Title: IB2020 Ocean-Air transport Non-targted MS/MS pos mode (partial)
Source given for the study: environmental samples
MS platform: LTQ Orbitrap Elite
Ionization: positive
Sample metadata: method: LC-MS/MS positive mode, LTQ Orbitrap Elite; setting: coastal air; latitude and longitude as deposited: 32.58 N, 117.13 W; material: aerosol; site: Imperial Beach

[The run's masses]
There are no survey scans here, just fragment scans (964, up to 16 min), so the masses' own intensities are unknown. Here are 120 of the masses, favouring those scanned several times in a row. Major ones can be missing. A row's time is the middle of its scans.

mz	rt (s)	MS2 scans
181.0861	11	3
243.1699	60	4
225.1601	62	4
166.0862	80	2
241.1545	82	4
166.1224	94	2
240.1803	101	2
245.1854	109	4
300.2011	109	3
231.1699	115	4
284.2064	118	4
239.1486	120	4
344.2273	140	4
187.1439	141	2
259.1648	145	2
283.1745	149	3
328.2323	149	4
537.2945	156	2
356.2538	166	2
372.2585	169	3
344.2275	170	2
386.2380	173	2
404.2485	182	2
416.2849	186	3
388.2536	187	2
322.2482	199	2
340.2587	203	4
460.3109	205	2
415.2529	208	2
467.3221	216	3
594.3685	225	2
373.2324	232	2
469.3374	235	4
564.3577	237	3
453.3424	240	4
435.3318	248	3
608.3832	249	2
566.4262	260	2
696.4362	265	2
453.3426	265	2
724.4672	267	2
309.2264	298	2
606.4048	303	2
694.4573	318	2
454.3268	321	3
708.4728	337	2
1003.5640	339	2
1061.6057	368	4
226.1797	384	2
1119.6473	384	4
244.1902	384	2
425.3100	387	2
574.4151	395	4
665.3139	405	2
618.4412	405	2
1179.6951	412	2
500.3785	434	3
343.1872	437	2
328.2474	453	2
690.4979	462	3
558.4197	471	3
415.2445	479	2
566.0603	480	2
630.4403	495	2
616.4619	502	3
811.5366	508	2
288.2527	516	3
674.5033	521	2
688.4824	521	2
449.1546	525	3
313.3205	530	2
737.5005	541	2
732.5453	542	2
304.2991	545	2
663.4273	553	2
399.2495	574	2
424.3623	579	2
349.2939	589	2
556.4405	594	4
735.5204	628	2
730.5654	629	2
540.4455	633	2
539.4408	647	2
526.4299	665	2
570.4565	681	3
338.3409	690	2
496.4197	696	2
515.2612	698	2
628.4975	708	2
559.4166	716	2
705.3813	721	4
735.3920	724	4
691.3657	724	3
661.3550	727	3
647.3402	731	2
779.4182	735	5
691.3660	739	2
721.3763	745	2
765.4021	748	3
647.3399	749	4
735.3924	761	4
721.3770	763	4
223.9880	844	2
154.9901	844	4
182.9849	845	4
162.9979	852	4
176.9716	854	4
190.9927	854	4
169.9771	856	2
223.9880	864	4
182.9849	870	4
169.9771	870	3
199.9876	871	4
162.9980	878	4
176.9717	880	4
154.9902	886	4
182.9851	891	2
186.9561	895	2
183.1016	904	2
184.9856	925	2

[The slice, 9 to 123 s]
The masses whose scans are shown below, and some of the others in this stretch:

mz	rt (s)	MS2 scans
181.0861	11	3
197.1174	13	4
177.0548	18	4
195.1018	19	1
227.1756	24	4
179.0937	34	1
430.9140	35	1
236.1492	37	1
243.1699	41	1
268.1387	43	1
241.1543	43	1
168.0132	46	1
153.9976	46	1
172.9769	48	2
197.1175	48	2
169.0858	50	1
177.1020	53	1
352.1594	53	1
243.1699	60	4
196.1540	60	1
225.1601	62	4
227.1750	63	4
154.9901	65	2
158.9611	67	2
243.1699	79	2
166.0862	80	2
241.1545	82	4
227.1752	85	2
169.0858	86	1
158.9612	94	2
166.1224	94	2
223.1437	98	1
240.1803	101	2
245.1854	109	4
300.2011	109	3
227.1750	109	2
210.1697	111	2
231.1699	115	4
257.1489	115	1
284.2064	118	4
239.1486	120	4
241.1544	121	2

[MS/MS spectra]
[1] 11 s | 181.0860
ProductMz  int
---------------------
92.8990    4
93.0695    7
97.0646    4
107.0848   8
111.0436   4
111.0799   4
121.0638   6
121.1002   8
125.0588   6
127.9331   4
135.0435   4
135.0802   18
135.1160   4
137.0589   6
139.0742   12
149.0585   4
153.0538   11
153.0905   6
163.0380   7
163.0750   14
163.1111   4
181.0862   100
Ion C10H13O3+, likely [M+H]+ of C10H12O3; structure open.
Fragment ions:
181.0862: C10H13O3+ precursor
163.0750: C10H11O2+ loss of H2O
153.0905: C9H13O2+ loss of CO
153.0538: C8H9O3+ loss of C2H4
149.0585: C9H9O2+ loss of CH4O
139.0742: C8H11O2+ loss of C2H2O
137.0589: C8H9O2+ loss of C2H4O
135.0802: C9H11O+ loss of CH2O2
135.0435: C8H7O2+ loss of C2H6O
125.0588: C7H9O2+ loss of C3H4O
121.0638: C8H9O+ loss of C2H4O2
111.0799: C7H11O+ loss of C3H2O2
111.0436: C6H7O2+ loss of C4H6O
107.0848: C8H11+ loss of C2H2O3
97.0646: C6H9O+ loss of C4H4O2
93.0695: C7H9+ loss of C3H4O3
Chance of each structure for C10H12O3 [M+H]+:
COc1ccc(CCC(=O)O)cc1: 11%
something else: 89%

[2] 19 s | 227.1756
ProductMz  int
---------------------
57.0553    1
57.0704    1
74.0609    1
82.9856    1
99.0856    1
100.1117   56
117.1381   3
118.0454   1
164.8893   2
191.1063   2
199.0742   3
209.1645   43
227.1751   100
Ion C12H23N2O2+, likely [M+H]+ of C12H22N2O2; structure open.
Fragment ions:
227.1751: C12H23N2O2+ precursor
209.1645: C12H21N2O+ loss of H2O
117.1381: C6H17N2+
100.1117: C6H14N+
Chance of each structure for C12H22N2O2 [M+H]+:
1,8-diazacyclotetradecane-2,7-dione, O=C1CCCCC(=O)NCCCCCCN1: 37%
something else: 63%

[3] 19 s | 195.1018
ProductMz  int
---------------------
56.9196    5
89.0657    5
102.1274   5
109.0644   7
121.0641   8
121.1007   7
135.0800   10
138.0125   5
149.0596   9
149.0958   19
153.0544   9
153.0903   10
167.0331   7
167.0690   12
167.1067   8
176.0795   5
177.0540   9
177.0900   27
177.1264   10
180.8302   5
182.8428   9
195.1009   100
Ion C11H15O3+, likely [M+H]+ of C11H14O3; structure open.
Fragment ions:
195.1009: C11H15O3+ precursor
177.0900: C11H13O2+ loss of H2O
167.1067: C10H15O2+ loss of CO
167.0690: C9H11O3+ loss of C2H4
153.0903: C9H13O2+ loss of C2H2O
153.0544: C8H9O3+ loss of C3H6
149.0958: C10H13O+ loss of CH2O2
149.0596: C9H9O2+ loss of C2H6O
135.0800: C9H11O+ loss of C2H4O2
121.1007: C9H13+ loss of C2H2O3
121.0641: C8H9O+ loss of C3H6O2
109.0644: C7H9O+ loss of C4H6O2

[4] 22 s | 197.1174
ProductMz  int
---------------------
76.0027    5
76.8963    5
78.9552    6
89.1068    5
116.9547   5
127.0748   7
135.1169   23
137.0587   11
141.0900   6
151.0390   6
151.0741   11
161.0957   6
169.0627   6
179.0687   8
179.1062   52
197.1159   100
Tentatively Loliolide, CC1(C)CC(O)CC2(C)OC(=O)C=C12 (C11H16O3, [M+H]+).
Fragment ions:
197.1159: C11H17O3+ precursor
179.1062: C11H15O2+ loss of H2O
161.0957: C11H13O+ loss of 2 H2O
151.0741: C9H11O2+ loss of C2H6O
141.0900: C8H13O2+ loss of C3H4O
137.0587: C8H9O2+ loss of C3H8O
135.1169: C10H15+ loss of CH2O3
127.0748: C7H11O2+ loss of C4H6O
Chance of each structure for C11H16O3 [M+H]+:
Loliolide, CC1(C)CC(O)CC2(C)OC(=O)C=C12: 58%
something else: 42%

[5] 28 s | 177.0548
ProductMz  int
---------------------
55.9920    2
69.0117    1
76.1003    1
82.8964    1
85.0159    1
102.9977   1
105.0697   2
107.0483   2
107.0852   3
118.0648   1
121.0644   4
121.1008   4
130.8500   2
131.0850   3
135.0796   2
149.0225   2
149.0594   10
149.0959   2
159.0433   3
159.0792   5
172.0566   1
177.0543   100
Losses from the precursor: H2O to 159.0433, CO to 149.0594, C2H4 to 149.0225. Low-mass fragments fit 149.0225 C8H5O3+, 121.0644 C8H9O+, 105.0697 C8H9+. No formula scored well. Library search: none.

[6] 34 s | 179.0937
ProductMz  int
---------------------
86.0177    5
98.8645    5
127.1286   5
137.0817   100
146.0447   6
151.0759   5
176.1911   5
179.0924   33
Low-mass fragments fit 137.0817 C6H9N4+. No formula scored well. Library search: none.

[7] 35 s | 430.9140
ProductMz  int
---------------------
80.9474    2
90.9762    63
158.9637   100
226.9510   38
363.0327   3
Likely salt cluster ion.

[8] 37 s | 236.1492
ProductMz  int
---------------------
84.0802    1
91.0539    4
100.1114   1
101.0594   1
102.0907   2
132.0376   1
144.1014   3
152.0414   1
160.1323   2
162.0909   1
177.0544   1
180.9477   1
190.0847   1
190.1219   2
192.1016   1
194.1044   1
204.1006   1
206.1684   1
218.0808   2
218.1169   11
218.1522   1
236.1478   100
Low-mass fragments fit 160.1323 C8H18NO2+, 144.1014 C7H14NO2+, 102.0907 C5H12NO+, 101.0594 C5H9O2+, 100.1114 C6H14N+, 84.0802 C5H10N+. No formula scored well. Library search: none.

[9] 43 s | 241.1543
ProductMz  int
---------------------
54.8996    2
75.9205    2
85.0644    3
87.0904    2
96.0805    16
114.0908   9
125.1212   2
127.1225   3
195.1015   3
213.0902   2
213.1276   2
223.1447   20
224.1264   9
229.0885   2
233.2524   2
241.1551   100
The ion is C12H21N2O3+. This scan alone may not settle the call.
Fragment ions:
241.1551: C12H21N2O3+ precursor
224.1264: C12H18NO3+ loss of NH3
195.1015: C11H15O3+ loss of CH6N2
127.1225: C7H15N2+
114.0908: C6H12NO+
96.0805: C6H10N+
85.0644: C5H9O+

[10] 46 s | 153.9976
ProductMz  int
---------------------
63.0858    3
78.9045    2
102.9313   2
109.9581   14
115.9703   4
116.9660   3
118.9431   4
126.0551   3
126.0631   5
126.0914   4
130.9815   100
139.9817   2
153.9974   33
Likely inorganic or metal-containing ion.

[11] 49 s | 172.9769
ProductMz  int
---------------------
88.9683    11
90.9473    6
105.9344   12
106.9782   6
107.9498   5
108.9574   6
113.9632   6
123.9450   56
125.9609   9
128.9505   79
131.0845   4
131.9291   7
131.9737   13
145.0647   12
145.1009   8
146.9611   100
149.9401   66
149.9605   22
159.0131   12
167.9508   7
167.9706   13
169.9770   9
Likely inorganic or metal-containing ion.

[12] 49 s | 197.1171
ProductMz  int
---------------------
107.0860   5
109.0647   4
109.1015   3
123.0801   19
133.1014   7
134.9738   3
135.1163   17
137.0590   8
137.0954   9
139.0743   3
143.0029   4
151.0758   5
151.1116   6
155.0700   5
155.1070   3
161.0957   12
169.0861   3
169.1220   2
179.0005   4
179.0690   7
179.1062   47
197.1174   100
Likely Loliolide, CC1(C)CC(O)CC2(C)OC(=O)C=C12 or a close isomer (C11H16O3, [M+H]+). Likely class: Benzofurans.
Fragment ions:
197.1174: C11H17O3+ precursor
179.1062: C11H15O2+ loss of H2O
169.1220: C10H17O2+ loss of CO
169.0861: C9H13O3+ loss of C2H4
161.0957: C11H13O+ loss of 2 H2O
155.1070: C9H15O2+ loss of C2H2O
155.0700: C8H11O3+ loss of C3H6
151.1116: C10H15O+ loss of CH2O2
151.0758: C9H11O2+ loss of C2H6O
139.0743: C8H11O2+ loss of C3H6O
137.0954: C9H13O+ loss of C2H4O2
137.0590: C8H9O2+ loss of C3H8O
135.1163: C10H15+ loss of CH2O3
133.1014: C10H13+ loss of CH2O2 + H2O
123.0801: C8H11O+ loss of C3H6O2
109.1015: C8H13+ loss of C3H4O3
109.0647: C7H9O+ loss of C4H8O2
107.0860: C8H11+ loss of C3H6O3
Chance of each structure for C11H16O3 [M+H]+:
Loliolide, CC1(C)CC(O)CC2(C)OC(=O)C=C12: 42%
something else: 58%

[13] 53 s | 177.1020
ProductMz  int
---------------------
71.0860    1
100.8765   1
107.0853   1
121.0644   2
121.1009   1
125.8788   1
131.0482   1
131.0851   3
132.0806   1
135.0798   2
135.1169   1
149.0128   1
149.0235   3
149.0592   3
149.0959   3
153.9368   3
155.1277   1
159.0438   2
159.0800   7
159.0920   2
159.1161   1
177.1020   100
Best ion formula, uncertain: C10H13N2O+.

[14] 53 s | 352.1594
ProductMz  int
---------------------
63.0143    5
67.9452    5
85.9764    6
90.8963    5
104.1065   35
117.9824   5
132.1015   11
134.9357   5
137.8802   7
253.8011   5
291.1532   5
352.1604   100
Low-mass fragments fit 132.1015 C6H14NO2+, 104.1065 C5H14NO+. Candidate ion formulas, none certain: C14H26NO9+, score 0.09. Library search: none.

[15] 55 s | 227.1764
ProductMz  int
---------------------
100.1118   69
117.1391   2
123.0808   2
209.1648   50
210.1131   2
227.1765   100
Losses from the precursor: H2O to 209.1648. Low-mass fragments fit 100.1118 C6H14N+. No formula scored well. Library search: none.

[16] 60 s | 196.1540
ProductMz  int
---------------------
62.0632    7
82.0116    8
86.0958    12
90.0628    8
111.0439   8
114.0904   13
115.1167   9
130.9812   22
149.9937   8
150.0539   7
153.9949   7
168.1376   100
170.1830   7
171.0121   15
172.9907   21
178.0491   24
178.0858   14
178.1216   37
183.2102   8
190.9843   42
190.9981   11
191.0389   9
Best ion formula, uncertain: C8H22NO4+. Another ion of the same compound would help confirm this.

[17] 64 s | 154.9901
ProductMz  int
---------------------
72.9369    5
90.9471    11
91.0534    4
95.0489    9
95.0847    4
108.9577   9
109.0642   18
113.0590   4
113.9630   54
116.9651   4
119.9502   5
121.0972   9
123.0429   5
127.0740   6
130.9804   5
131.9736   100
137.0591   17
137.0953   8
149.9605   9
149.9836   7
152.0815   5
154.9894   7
Likely inorganic or metal-containing ion.

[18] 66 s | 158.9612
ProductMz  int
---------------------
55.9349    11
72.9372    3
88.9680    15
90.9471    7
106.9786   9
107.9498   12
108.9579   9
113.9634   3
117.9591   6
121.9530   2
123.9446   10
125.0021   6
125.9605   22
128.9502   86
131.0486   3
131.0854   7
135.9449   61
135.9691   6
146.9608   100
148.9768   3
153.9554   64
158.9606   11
Likely inorganic or metal-containing ion.

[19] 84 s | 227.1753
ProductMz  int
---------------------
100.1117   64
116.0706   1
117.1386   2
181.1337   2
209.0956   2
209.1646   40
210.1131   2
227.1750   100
Ion C12H23N2O2+, likely [M+H]+ of C12H22N2O2; structure open.
Fragment ions:
227.1750: C12H23N2O2+ precursor
209.1646: C12H21N2O+ loss of H2O
100.1117: C6H14N+
Chance of each structure for C12H22N2O2 [M+H]+:
1,8-diazacyclotetradecane-2,7-dione, O=C1CCCCC(=O)NCCCCCCN1: 37%
something else: 63%

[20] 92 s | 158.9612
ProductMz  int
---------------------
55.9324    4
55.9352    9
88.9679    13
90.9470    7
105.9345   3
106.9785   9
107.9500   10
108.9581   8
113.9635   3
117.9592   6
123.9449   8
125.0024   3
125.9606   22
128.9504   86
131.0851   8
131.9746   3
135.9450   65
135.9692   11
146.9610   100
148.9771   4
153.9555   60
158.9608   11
Likely inorganic or metal-containing ion.

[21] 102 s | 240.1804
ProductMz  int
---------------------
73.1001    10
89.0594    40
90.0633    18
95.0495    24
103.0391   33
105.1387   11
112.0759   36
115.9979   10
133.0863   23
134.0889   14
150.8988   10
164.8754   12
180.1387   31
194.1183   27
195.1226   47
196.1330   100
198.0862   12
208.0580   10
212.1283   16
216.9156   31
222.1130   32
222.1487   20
The ion is C10H26NO5+. This scan alone may not settle the call.

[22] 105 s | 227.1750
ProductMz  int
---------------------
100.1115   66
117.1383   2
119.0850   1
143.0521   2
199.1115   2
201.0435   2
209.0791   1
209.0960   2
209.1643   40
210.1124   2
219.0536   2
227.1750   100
Ion C12H23N2O2+, likely [M+H]+ of C12H22N2O2; structure open.
Fragment ions:
227.1750: C12H23N2O2+ precursor
209.1643: C12H21N2O+ loss of H2O
100.1115: C6H14N+
Chance of each structure for C12H22N2O2 [M+H]+:
1,8-diazacyclotetradecane-2,7-dione, O=C1CCCCC(=O)NCCCCCCN1: 37%
something else: 63%

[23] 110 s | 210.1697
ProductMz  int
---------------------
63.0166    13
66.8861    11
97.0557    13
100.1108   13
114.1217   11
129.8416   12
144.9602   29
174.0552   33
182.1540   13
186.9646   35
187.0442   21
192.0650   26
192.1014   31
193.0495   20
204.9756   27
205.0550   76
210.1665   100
Best ion formula, uncertain: C9H24NO4+. Another ion of the same compound would help confirm this.

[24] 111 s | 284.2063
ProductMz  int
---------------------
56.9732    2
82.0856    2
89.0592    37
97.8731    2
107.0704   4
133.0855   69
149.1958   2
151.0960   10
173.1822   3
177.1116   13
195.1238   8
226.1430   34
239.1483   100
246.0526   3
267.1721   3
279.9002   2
Tentatively 3,6,9,12,15-Pentaoxaheptadecan-1-ol, CCOCCOCCOCCOCCOCCO (C12H26O6, [M+NH4]+). Likely class: Organooxygen compounds.
Fragment ions:
239.1483: C10H23O6+ loss of C2H7N
151.0960: C6H15O4+
133.0855: C6H13O3+
107.0704: C4H11O3+
89.0592: C4H9O2+
Chance of each structure for C12H26O6 [M+NH4]+:
3,6,9,12,15-Pentaoxaheptadecan-1-ol, CCOCCOCCOCCOCCOCCO: 53%
something else: 47%

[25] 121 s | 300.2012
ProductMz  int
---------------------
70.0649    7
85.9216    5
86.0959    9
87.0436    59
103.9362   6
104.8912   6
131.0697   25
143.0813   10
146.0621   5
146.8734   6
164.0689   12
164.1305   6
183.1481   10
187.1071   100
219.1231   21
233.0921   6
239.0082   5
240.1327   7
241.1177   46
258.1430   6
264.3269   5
Best ion formula, uncertain: C12H30NO7+. This scan alone may not settle the call.

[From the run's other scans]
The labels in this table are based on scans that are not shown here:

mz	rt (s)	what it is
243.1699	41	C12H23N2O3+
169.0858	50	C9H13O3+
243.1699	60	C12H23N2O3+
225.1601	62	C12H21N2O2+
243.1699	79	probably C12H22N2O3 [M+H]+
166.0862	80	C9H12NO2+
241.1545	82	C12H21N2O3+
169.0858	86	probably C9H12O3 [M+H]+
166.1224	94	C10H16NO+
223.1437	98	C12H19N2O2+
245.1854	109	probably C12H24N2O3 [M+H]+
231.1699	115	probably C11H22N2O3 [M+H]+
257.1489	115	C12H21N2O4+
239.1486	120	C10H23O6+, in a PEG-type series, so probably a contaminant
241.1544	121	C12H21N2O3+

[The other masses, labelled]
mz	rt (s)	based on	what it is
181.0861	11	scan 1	probably C10H12O3 [M+H]+
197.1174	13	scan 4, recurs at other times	tentatively Loliolide, C11H16O3 [M+H]+ (perhaps background, or a peak's tail)
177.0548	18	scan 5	unknown
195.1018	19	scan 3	probably C11H14O3 [M+H]+
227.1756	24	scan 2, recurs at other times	probably C12H22N2O2 [M+H]+ (perhaps background, or a peak's tail)
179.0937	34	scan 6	unknown
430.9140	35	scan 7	probably a salt cluster ion
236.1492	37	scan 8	unknown
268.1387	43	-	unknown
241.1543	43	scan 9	probably C12H21N2O3+
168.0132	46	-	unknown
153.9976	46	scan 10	probably an inorganic or metal-containing ion
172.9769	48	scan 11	probably an inorganic or metal-containing ion
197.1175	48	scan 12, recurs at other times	likely Loliolide or an isomer, C11H16O3 [M+H]+ (perhaps background, or a peak's tail)
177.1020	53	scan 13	tentatively C10H13N2O+
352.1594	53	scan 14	unknown
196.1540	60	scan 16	tentatively C8H22NO4+
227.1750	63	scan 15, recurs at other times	unknown (perhaps background, or a peak's tail)
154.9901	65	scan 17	probably an inorganic or metal-containing ion
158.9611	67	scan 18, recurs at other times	probably an inorganic or metal-containing ion (perhaps background, or a peak's tail)
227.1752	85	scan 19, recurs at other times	probably C12H22N2O2 [M+H]+ (perhaps background, or a peak's tail)
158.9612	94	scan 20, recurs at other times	probably an inorganic or metal-containing ion (perhaps background, or a peak's tail)
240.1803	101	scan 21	probably C10H26NO5+, in a PEG-type series, so probably a contaminant
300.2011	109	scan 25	tentatively C12H30NO7+
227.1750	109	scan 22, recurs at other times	probably C12H22N2O2 [M+H]+ (perhaps background, or a peak's tail)
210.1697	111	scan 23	tentatively C9H24NO4+
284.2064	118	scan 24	tentatively 3,6,9,12,15-Pentaoxaheptadecan-1-ol, C12H26O6 [M+NH4]+, usually a lab contaminant